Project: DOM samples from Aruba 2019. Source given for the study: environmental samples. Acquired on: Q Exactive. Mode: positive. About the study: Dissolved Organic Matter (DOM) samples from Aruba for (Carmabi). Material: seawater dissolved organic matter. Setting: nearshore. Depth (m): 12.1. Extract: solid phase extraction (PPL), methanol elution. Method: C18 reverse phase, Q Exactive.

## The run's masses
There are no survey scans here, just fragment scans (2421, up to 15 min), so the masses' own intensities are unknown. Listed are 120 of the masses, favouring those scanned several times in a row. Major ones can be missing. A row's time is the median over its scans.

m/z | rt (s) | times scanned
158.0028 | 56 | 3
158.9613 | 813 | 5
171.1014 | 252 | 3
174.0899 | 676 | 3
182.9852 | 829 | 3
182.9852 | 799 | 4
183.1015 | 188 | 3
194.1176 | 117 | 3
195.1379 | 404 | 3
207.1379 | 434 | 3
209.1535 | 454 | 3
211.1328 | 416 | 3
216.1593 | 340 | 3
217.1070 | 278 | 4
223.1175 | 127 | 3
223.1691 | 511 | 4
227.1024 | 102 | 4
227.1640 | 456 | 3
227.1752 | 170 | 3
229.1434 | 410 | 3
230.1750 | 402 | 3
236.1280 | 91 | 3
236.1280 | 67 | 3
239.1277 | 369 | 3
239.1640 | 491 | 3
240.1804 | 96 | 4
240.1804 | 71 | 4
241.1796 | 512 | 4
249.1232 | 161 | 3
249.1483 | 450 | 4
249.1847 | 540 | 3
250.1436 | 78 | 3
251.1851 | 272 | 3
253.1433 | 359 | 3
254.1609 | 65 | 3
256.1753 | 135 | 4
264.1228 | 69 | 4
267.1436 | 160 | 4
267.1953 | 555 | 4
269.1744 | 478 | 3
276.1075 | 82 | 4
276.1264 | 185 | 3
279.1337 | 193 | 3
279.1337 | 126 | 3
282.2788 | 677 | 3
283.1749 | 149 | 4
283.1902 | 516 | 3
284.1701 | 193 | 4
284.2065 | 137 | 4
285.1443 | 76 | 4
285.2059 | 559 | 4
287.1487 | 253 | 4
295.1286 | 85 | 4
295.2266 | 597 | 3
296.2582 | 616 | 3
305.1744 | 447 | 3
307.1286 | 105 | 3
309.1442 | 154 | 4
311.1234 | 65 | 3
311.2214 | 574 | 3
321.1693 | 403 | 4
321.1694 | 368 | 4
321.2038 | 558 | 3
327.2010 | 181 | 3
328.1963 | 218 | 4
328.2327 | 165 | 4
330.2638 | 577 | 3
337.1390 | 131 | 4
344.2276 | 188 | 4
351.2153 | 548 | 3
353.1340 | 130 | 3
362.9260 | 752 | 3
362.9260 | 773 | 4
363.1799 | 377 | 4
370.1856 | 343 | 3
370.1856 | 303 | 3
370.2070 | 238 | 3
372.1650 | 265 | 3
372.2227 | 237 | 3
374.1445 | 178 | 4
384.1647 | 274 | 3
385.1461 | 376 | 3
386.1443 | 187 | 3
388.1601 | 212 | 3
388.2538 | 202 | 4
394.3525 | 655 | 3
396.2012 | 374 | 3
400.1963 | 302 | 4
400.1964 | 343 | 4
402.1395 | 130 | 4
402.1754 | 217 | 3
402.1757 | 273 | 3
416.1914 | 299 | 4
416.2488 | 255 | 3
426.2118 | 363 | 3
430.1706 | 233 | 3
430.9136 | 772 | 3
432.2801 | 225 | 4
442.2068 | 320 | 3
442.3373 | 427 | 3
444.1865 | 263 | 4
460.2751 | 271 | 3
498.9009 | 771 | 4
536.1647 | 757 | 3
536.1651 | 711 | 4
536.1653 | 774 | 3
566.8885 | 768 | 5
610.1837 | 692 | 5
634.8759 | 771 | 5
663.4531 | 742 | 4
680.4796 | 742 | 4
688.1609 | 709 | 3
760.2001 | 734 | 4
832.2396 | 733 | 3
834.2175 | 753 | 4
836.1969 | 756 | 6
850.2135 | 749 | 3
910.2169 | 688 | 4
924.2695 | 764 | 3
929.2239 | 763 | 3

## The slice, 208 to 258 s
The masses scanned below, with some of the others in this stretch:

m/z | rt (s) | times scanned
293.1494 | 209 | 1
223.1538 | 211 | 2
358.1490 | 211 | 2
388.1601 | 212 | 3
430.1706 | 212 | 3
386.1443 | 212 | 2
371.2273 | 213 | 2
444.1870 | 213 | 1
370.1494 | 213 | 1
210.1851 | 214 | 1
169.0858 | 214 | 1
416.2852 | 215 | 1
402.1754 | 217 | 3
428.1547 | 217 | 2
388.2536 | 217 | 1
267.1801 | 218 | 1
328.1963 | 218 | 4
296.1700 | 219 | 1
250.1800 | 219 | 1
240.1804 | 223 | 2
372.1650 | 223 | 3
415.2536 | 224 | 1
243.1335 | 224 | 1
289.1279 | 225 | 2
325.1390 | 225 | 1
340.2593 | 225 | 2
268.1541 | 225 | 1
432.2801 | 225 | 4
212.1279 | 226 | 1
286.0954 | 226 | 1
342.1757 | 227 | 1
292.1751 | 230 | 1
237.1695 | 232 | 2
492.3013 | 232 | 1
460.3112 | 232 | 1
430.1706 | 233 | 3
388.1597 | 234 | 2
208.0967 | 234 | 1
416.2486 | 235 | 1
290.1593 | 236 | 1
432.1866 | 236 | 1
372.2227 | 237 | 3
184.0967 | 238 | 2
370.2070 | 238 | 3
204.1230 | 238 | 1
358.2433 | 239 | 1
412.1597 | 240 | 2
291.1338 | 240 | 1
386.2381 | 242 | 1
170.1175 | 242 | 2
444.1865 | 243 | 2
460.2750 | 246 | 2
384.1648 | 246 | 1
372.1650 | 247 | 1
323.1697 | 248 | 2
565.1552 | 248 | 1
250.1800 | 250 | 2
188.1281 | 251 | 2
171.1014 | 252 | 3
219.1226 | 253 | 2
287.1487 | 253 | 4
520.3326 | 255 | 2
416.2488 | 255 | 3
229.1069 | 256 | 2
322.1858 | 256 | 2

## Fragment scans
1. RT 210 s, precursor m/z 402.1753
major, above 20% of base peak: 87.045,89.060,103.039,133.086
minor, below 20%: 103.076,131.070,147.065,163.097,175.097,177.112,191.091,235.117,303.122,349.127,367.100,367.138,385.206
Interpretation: Fragment formulas: 133.086 C6H13O3+, 103.039 C4H7O3+, 89.060 C4H9O2+, 87.045 C4H7O2+. Best ion formula, uncertain: C18H28NO9+. Confidence 0.60.

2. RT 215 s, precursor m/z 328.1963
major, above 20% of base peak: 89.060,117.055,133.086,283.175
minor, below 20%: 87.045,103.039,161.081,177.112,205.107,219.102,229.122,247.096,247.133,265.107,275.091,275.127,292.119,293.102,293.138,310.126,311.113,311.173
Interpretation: [M+NH4]+ of C13H26O8; a weak lead is COC(=O)COCCOCCOCCOCCOCCO or something close to it. Confidence 0.52.
Structure candidates for C13H26O8 [M+NH4]+, most likely first:
COC(=O)COCCOCCOCCOCCOCCO, p=0.24
none of these, p=0.76

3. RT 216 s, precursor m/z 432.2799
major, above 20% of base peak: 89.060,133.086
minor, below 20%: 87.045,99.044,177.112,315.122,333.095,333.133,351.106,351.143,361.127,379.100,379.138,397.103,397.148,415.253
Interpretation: [M+NH4]+ of C18H38O10; probably Nonaethylene glycol, OCCOCCOCCOCCOCCOCCOCCOCCOCCO or a near isomer. Confidence 0.84. Likely class: Organooxygen compounds.
Structure candidates for C18H38O10 [M+NH4]+, most likely first:
Nonaethylene glycol, OCCOCCOCCOCCOCCOCCOCCOCCOCCO, p=0.46
none of these, p=0.54

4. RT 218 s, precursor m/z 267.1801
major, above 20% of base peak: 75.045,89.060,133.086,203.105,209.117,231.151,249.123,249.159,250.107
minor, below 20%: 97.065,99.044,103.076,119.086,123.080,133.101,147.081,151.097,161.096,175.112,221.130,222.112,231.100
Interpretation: Small ions: 151.097 C6H15O4+, 133.086 C6H13O3+, 103.076 C5H11O2+, 97.065 C6H9O+, 89.060 C4H9O2+. Often a marker: 133.086 (polyethylene glycol unit), 89.060 (polyethylene glycol unit); isomers are possible.

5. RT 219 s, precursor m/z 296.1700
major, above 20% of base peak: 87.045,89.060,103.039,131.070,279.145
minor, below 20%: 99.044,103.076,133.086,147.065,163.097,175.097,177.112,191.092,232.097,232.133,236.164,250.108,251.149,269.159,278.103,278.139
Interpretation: [M+NH4]+ of C12H22O7; best candidate, uncertain: 1,4,7,10,13,16-hexaoxacyclooctadecan-2-one, O=C1COCCOCCOCCOCCOCCO1. Confidence 0.64.
Structure candidates for C12H22O7 [M+NH4]+, most likely first:
1,4,7,10,13,16-hexaoxacyclooctadecan-2-one, O=C1COCCOCCOCCOCCOCCO1, p=0.64
none of these, p=0.36

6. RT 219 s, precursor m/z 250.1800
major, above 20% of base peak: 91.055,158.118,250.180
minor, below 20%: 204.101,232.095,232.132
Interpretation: Assigned ions: 158.118 C8H16NO2+, 91.055 C7H7+. Ion C15H24NO2+, likely [M]+ of C15H24NO2; structure open. Confidence 0.89.
Structure candidates, most likely first:
C[N+](C)(CCCCCC(=O)O)Cc1ccccc1 as [M]+ (in silico), p=0.21
8-(benzylamino)octanoic acid, O=C(O)CCCCCCCNCc1ccccc1 as [M+H]+, p=0.03
none of these, p=0.76

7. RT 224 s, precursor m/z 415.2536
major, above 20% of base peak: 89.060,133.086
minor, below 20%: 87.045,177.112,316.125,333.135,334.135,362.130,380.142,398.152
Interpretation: Appears at about the same time as scan 3, and the two masses fit one molecule, C18H38O10, as [M+NH4]+ there and [M+H]+ here. Likely Nonaethylene glycol, OCCOCCOCCOCCOCCOCCOCCOCCOCCO (C18H38O10, [M+H]+). Confidence 0.86. Likely class: Organooxygen compounds.
Structure candidates for C18H38O10 [M+H]+, most likely first:
Nonaethylene glycol, OCCOCCOCCOCCOCCOCCOCCOCCOCCO, p=0.86
none of these, p=0.14

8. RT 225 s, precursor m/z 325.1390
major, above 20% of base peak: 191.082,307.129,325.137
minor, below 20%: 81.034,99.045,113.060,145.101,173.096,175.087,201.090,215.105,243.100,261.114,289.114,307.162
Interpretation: [M+H]+ of C15H20N2O6; probably Quinoxalinedione + 2Methyl +, Cc1cc2[nH]c(=O)c(=O)n(CC(O)C(O)C(O)CO)c2cc1C or a near isomer. Confidence 0.77.
Structure candidates for C15H20N2O6 [M+H]+, most likely first:
Quinoxalinedione + 2Methyl +, Cc1cc2[nH]c(=O)c(=O)n(CC(O)C(O)C(O)CO)c2cc1C, p=0.27
none of these, p=0.73

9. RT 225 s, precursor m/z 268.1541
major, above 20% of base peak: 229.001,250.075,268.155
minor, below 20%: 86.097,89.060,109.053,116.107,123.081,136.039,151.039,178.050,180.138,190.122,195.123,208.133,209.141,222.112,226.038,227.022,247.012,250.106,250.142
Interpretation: Composition C14H22NO4+; not identified further. A better scan would help confirm this.

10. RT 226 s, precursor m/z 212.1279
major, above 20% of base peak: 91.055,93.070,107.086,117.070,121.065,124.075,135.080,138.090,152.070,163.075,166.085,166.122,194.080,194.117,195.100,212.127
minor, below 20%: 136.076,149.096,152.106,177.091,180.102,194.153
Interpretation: Ranked ion formulas (unconfirmed): C11H18NO3+, score 0.91. The first would be C11H17NO3 as [M+H]+. Losses from the precursor: H2O to 194.117, H2O + NH3 to 177.091, CH2O2 to 166.122, C3H9NO2 to 121.065. Small ions: 135.080 C9H11O+, 121.065 C8H9O+, 107.086 C8H11+, 93.070 C7H9+, 91.055 C7H7+. Often a marker: 91.055 (benzyl or tropylium); isomers are possible.

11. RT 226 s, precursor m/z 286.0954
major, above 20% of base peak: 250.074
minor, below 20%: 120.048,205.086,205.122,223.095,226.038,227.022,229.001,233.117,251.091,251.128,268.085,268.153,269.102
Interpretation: Ranked ion formulas (unconfirmed): C9H20NO7S+, score 0.45. Losses from the precursor: H2O to 268.085, 2 H2O to 250.074, C3H9N to 227.022.

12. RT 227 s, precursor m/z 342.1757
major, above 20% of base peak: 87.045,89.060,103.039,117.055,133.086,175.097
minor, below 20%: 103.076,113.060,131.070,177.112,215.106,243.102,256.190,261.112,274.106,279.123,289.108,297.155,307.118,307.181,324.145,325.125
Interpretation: Ion C13H28NO9+, likely [M+NH4]+ of C13H24O9; structure open. Confidence 0.85. Likely class: Carboxylic acids and derivatives. A better scan would help confirm this.
Structure candidates for C13H24O9 [M+NH4]+, most likely first:
COC(=O)COCCOCCOCCOCCOCC(=O)O, p=0.21
none of these, p=0.79

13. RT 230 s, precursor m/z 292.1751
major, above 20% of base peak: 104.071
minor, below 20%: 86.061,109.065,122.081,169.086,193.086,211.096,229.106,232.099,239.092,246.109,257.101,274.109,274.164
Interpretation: Best ion formula, uncertain: C13H26NO6+. Confidence 0.79.

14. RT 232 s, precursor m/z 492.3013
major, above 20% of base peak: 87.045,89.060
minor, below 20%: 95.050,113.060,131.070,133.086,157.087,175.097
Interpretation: Assigned ions: 113.060 C6H9O2+, 89.060 C4H9O2+, 87.045 C4H7O2+. [M+NH4]+ of C20H42O12; a weak lead is OCCOCCOCCOCCOCCOOCCOCCOCCOCCOCCO or something close to it. Confidence 0.52. Likely class: Organooxygen compounds.
Structure candidates for C20H42O12 [M+NH4]+, most likely first:
OCCOCCOCCOCCOCCOOCCOCCOCCOCCOCCO, p=0.20
none of these, p=0.80

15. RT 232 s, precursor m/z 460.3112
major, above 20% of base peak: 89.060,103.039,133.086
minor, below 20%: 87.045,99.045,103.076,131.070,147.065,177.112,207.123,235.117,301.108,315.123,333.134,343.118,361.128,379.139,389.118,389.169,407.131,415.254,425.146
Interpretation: Ion C20H46NO10+, likely [M+NH4]+ of C20H42O10; structure open. Confidence 0.89. Likely class: Organooxygen compounds.

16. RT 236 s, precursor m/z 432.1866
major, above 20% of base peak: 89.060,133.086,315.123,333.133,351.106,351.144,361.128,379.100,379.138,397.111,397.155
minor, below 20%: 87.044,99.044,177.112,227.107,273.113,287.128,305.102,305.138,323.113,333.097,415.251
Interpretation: Fragment formulas: 133.086 C6H13O3+, 89.060 C4H9O2+. Best ion formula, uncertain: C19H30NO10+. Confidence 0.81.

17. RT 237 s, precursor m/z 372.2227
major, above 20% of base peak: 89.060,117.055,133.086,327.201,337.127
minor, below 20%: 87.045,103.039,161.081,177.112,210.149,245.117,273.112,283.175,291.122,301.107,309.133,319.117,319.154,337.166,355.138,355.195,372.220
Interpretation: [M+NH4]+ of C15H30O9; a weak lead is COC(=O)COCCOCCOCCOCCOCCOCCO or something close to it. Confidence 0.51. Likely class: Carboxylic acids and derivatives.
Structure candidates for C15H30O9 [M+NH4]+, most likely first:
COC(=O)COCCOCCOCCOCCOCCOCCO, p=0.17
O=C(O)CCOCCOCCOCCOCCOCCOCCO, p=0.04
none of these, p=0.79

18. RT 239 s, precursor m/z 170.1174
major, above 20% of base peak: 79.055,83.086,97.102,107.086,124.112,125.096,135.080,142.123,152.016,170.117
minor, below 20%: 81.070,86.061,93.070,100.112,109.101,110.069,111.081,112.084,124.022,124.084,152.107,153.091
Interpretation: Composition C9H16NO2+; not identified further. Confidence 1.00.

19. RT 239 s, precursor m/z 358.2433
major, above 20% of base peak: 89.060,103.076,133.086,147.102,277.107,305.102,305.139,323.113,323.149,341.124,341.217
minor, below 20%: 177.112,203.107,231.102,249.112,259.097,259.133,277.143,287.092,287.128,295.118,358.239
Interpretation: [M+NH4]+ of C15H32O8; a weak lead is COCCOCCOCCOCCOCCOCCOCCO or something close to it. Confidence 0.51. Likely class: Organooxygen compounds.
Structure candidates for C15H32O8 [M+NH4]+, most likely first:
COCCOCCOCCOCCOCCOCCOCCO, p=0.40
none of these, p=0.60

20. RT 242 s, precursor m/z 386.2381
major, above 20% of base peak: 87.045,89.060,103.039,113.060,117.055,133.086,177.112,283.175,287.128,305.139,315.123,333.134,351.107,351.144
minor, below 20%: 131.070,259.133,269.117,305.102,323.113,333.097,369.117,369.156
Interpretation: Peaks explained: 133.086 C6H13O3+, 117.055 C5H9O3+, 89.060 C4H9O2+. Ion C16H36NO9+, likely [M+NH4]+ of C16H32O9; structure open. Confidence 0.96.

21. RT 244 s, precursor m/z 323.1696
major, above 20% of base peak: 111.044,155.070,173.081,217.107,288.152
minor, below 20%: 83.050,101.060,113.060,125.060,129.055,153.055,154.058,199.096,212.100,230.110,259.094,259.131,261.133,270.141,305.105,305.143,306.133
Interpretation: Composition C14H27O8+; not identified further. Confidence 1.00.

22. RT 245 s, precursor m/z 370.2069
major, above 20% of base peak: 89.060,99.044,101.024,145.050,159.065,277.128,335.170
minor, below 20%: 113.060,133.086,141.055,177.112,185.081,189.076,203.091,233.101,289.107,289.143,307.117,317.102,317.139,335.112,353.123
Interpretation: Assigned product ions: 335.170 C15H27O8+, 277.128 C12H21O7+, 145.050 C6H9O4+. Ion C15H32NO9+, likely [M+NH4]+ of C15H28O9; structure open. Confidence 0.98.

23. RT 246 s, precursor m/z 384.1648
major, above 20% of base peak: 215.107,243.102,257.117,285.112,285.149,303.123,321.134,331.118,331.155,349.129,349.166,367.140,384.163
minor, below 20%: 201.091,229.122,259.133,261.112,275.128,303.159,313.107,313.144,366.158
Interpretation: Composition C18H26NO8+; not identified further. Confidence 1.00.

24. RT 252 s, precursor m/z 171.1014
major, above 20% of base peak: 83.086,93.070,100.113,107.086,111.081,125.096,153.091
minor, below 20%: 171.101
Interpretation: Peaks explained: 125.096 C8H13O+, 111.081 C7H11O+, 107.086 C8H11+. Ion C9H15O3+, likely [M+H]+ of C9H14O3; structure open. Confidence 0.91. Likely class: Lactones.

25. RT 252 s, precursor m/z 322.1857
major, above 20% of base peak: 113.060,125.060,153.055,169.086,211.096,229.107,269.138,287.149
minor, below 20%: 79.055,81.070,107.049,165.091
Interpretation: Ion C14H28NO7+, likely [M+NH4]+ of C14H24O7; structure open. Confidence 0.98.

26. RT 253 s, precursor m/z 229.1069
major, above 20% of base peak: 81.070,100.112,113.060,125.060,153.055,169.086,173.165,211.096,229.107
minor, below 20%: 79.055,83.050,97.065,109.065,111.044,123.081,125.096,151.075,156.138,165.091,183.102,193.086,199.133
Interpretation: Composition C11H17O5+; not identified further. Confidence 1.00.

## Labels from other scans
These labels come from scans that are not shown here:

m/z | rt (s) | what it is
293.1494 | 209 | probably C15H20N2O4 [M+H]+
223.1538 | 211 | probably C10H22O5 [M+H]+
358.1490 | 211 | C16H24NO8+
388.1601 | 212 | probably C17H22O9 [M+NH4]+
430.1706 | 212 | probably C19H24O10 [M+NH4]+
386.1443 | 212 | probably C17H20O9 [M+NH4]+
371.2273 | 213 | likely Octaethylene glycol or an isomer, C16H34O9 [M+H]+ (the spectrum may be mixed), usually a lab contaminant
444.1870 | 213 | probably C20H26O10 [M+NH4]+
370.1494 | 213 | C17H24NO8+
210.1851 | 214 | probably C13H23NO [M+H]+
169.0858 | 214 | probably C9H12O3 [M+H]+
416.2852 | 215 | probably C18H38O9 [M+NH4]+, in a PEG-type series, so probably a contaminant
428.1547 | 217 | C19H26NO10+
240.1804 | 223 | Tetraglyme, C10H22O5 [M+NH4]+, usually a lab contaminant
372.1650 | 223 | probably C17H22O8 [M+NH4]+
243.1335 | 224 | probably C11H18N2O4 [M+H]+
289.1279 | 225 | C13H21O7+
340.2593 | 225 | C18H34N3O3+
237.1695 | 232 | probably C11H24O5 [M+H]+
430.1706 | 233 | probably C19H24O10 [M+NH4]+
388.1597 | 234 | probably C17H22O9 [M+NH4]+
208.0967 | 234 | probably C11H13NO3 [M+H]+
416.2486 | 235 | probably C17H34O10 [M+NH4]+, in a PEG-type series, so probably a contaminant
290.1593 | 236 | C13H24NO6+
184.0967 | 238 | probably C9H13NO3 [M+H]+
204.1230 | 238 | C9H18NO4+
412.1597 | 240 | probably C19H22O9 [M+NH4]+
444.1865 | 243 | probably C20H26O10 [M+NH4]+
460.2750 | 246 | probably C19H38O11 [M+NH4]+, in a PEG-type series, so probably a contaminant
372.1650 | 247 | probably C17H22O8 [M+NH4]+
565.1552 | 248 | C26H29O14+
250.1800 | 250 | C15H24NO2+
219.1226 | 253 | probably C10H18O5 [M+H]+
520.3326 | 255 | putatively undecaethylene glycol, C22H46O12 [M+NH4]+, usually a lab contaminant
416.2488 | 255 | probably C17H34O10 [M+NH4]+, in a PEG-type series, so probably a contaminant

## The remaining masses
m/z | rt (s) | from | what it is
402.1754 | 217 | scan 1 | tentatively C18H28NO9+
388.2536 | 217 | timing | probably [M+NH4]+ of the molecule that gives 371.2273 (likely Octaethylene glycol or an isomer), usually a lab contaminant
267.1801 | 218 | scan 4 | unknown
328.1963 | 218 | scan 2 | tentatively COC(=O)COCCOCCOCCOCCOCCO or an isomer, C13H26O8 [M+NH4]+, usually a lab contaminant
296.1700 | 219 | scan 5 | tentatively 1,4,7,10,13,16-hexaoxacyclooctadecan-2-one, C12H22O7 [M+NH4]+, usually a lab contaminant
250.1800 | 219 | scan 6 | probably C15H24NO2 [M]+
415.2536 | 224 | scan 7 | likely Nonaethylene glycol, C18H38O10 [M+H]+, usually a lab contaminant
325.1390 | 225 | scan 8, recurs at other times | likely Quinoxalinedione + 2Methyl + or an isomer, C15H20N2O6 [M+H]+ (perhaps background, or a peak's tail)
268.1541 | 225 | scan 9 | probably C14H22NO4+
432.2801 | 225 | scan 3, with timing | probably [M+NH4]+ of the molecule that gives 415.2536 (likely Nonaethylene glycol), usually a lab contaminant
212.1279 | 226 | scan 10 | unknown
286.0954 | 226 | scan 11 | unknown
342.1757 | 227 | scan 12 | probably C13H24O9 [M+NH4]+
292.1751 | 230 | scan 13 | tentatively C13H26NO6+
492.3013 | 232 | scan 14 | tentatively OCCOCCOCCOCCOCCOOCCOCCOCCOCCOCCO or an isomer, C20H42O12 [M+NH4]+, usually a lab contaminant
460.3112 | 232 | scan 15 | probably C20H42O10 [M+NH4]+, in a PEG-type series, so probably a contaminant
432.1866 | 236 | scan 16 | tentatively C19H30NO10+
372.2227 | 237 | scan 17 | tentatively COC(=O)COCCOCCOCCOCCOCCOCCO or an isomer, C15H30O9 [M+NH4]+, usually a lab contaminant
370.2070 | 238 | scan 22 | probably C15H28O9 [M+NH4]+
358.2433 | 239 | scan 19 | tentatively COCCOCCOCCOCCOCCOCCOCCO or an isomer, C15H32O8 [M+NH4]+, usually a lab contaminant
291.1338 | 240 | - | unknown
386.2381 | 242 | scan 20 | probably C16H32O9 [M+NH4]+
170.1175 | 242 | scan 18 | C9H16NO2+
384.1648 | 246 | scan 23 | C18H26NO8+
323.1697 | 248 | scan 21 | C14H27O8+
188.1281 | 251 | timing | probably [M+NH4]+ of the molecule that gives 171.1014 (C9H14O3)
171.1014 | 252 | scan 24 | probably C9H14O3 [M+H]+
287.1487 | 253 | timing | probably [M+H-H2O]+ of the molecule that gives 322.1858 (C14H24O7)
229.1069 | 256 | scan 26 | C11H17O5+
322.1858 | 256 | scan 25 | probably C14H24O7 [M+NH4]+

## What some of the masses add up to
- At 213 s, 2 masses probably come from one molecule, likely Octaethylene glycol or an isomer (C16H34O9), usually a lab contaminant: 371.2273 [M+H]+ and 388.2536 [M+NH4]+.
- At 224 s, 2 masses probably come from one molecule, likely Nonaethylene glycol (C18H38O10), usually a lab contaminant: 415.2536 [M+H]+ and 432.2801 [M+NH4]+.
- At 252 s, 2 masses probably come from one molecule, C9H14O3: 171.1014 [M+H]+ and 188.1281 [M+NH4]+.
- At 256 s, 2 masses probably come from one molecule, C14H24O7: 322.1858 [M+NH4]+ and 287.1487 [M+H-H2O]+.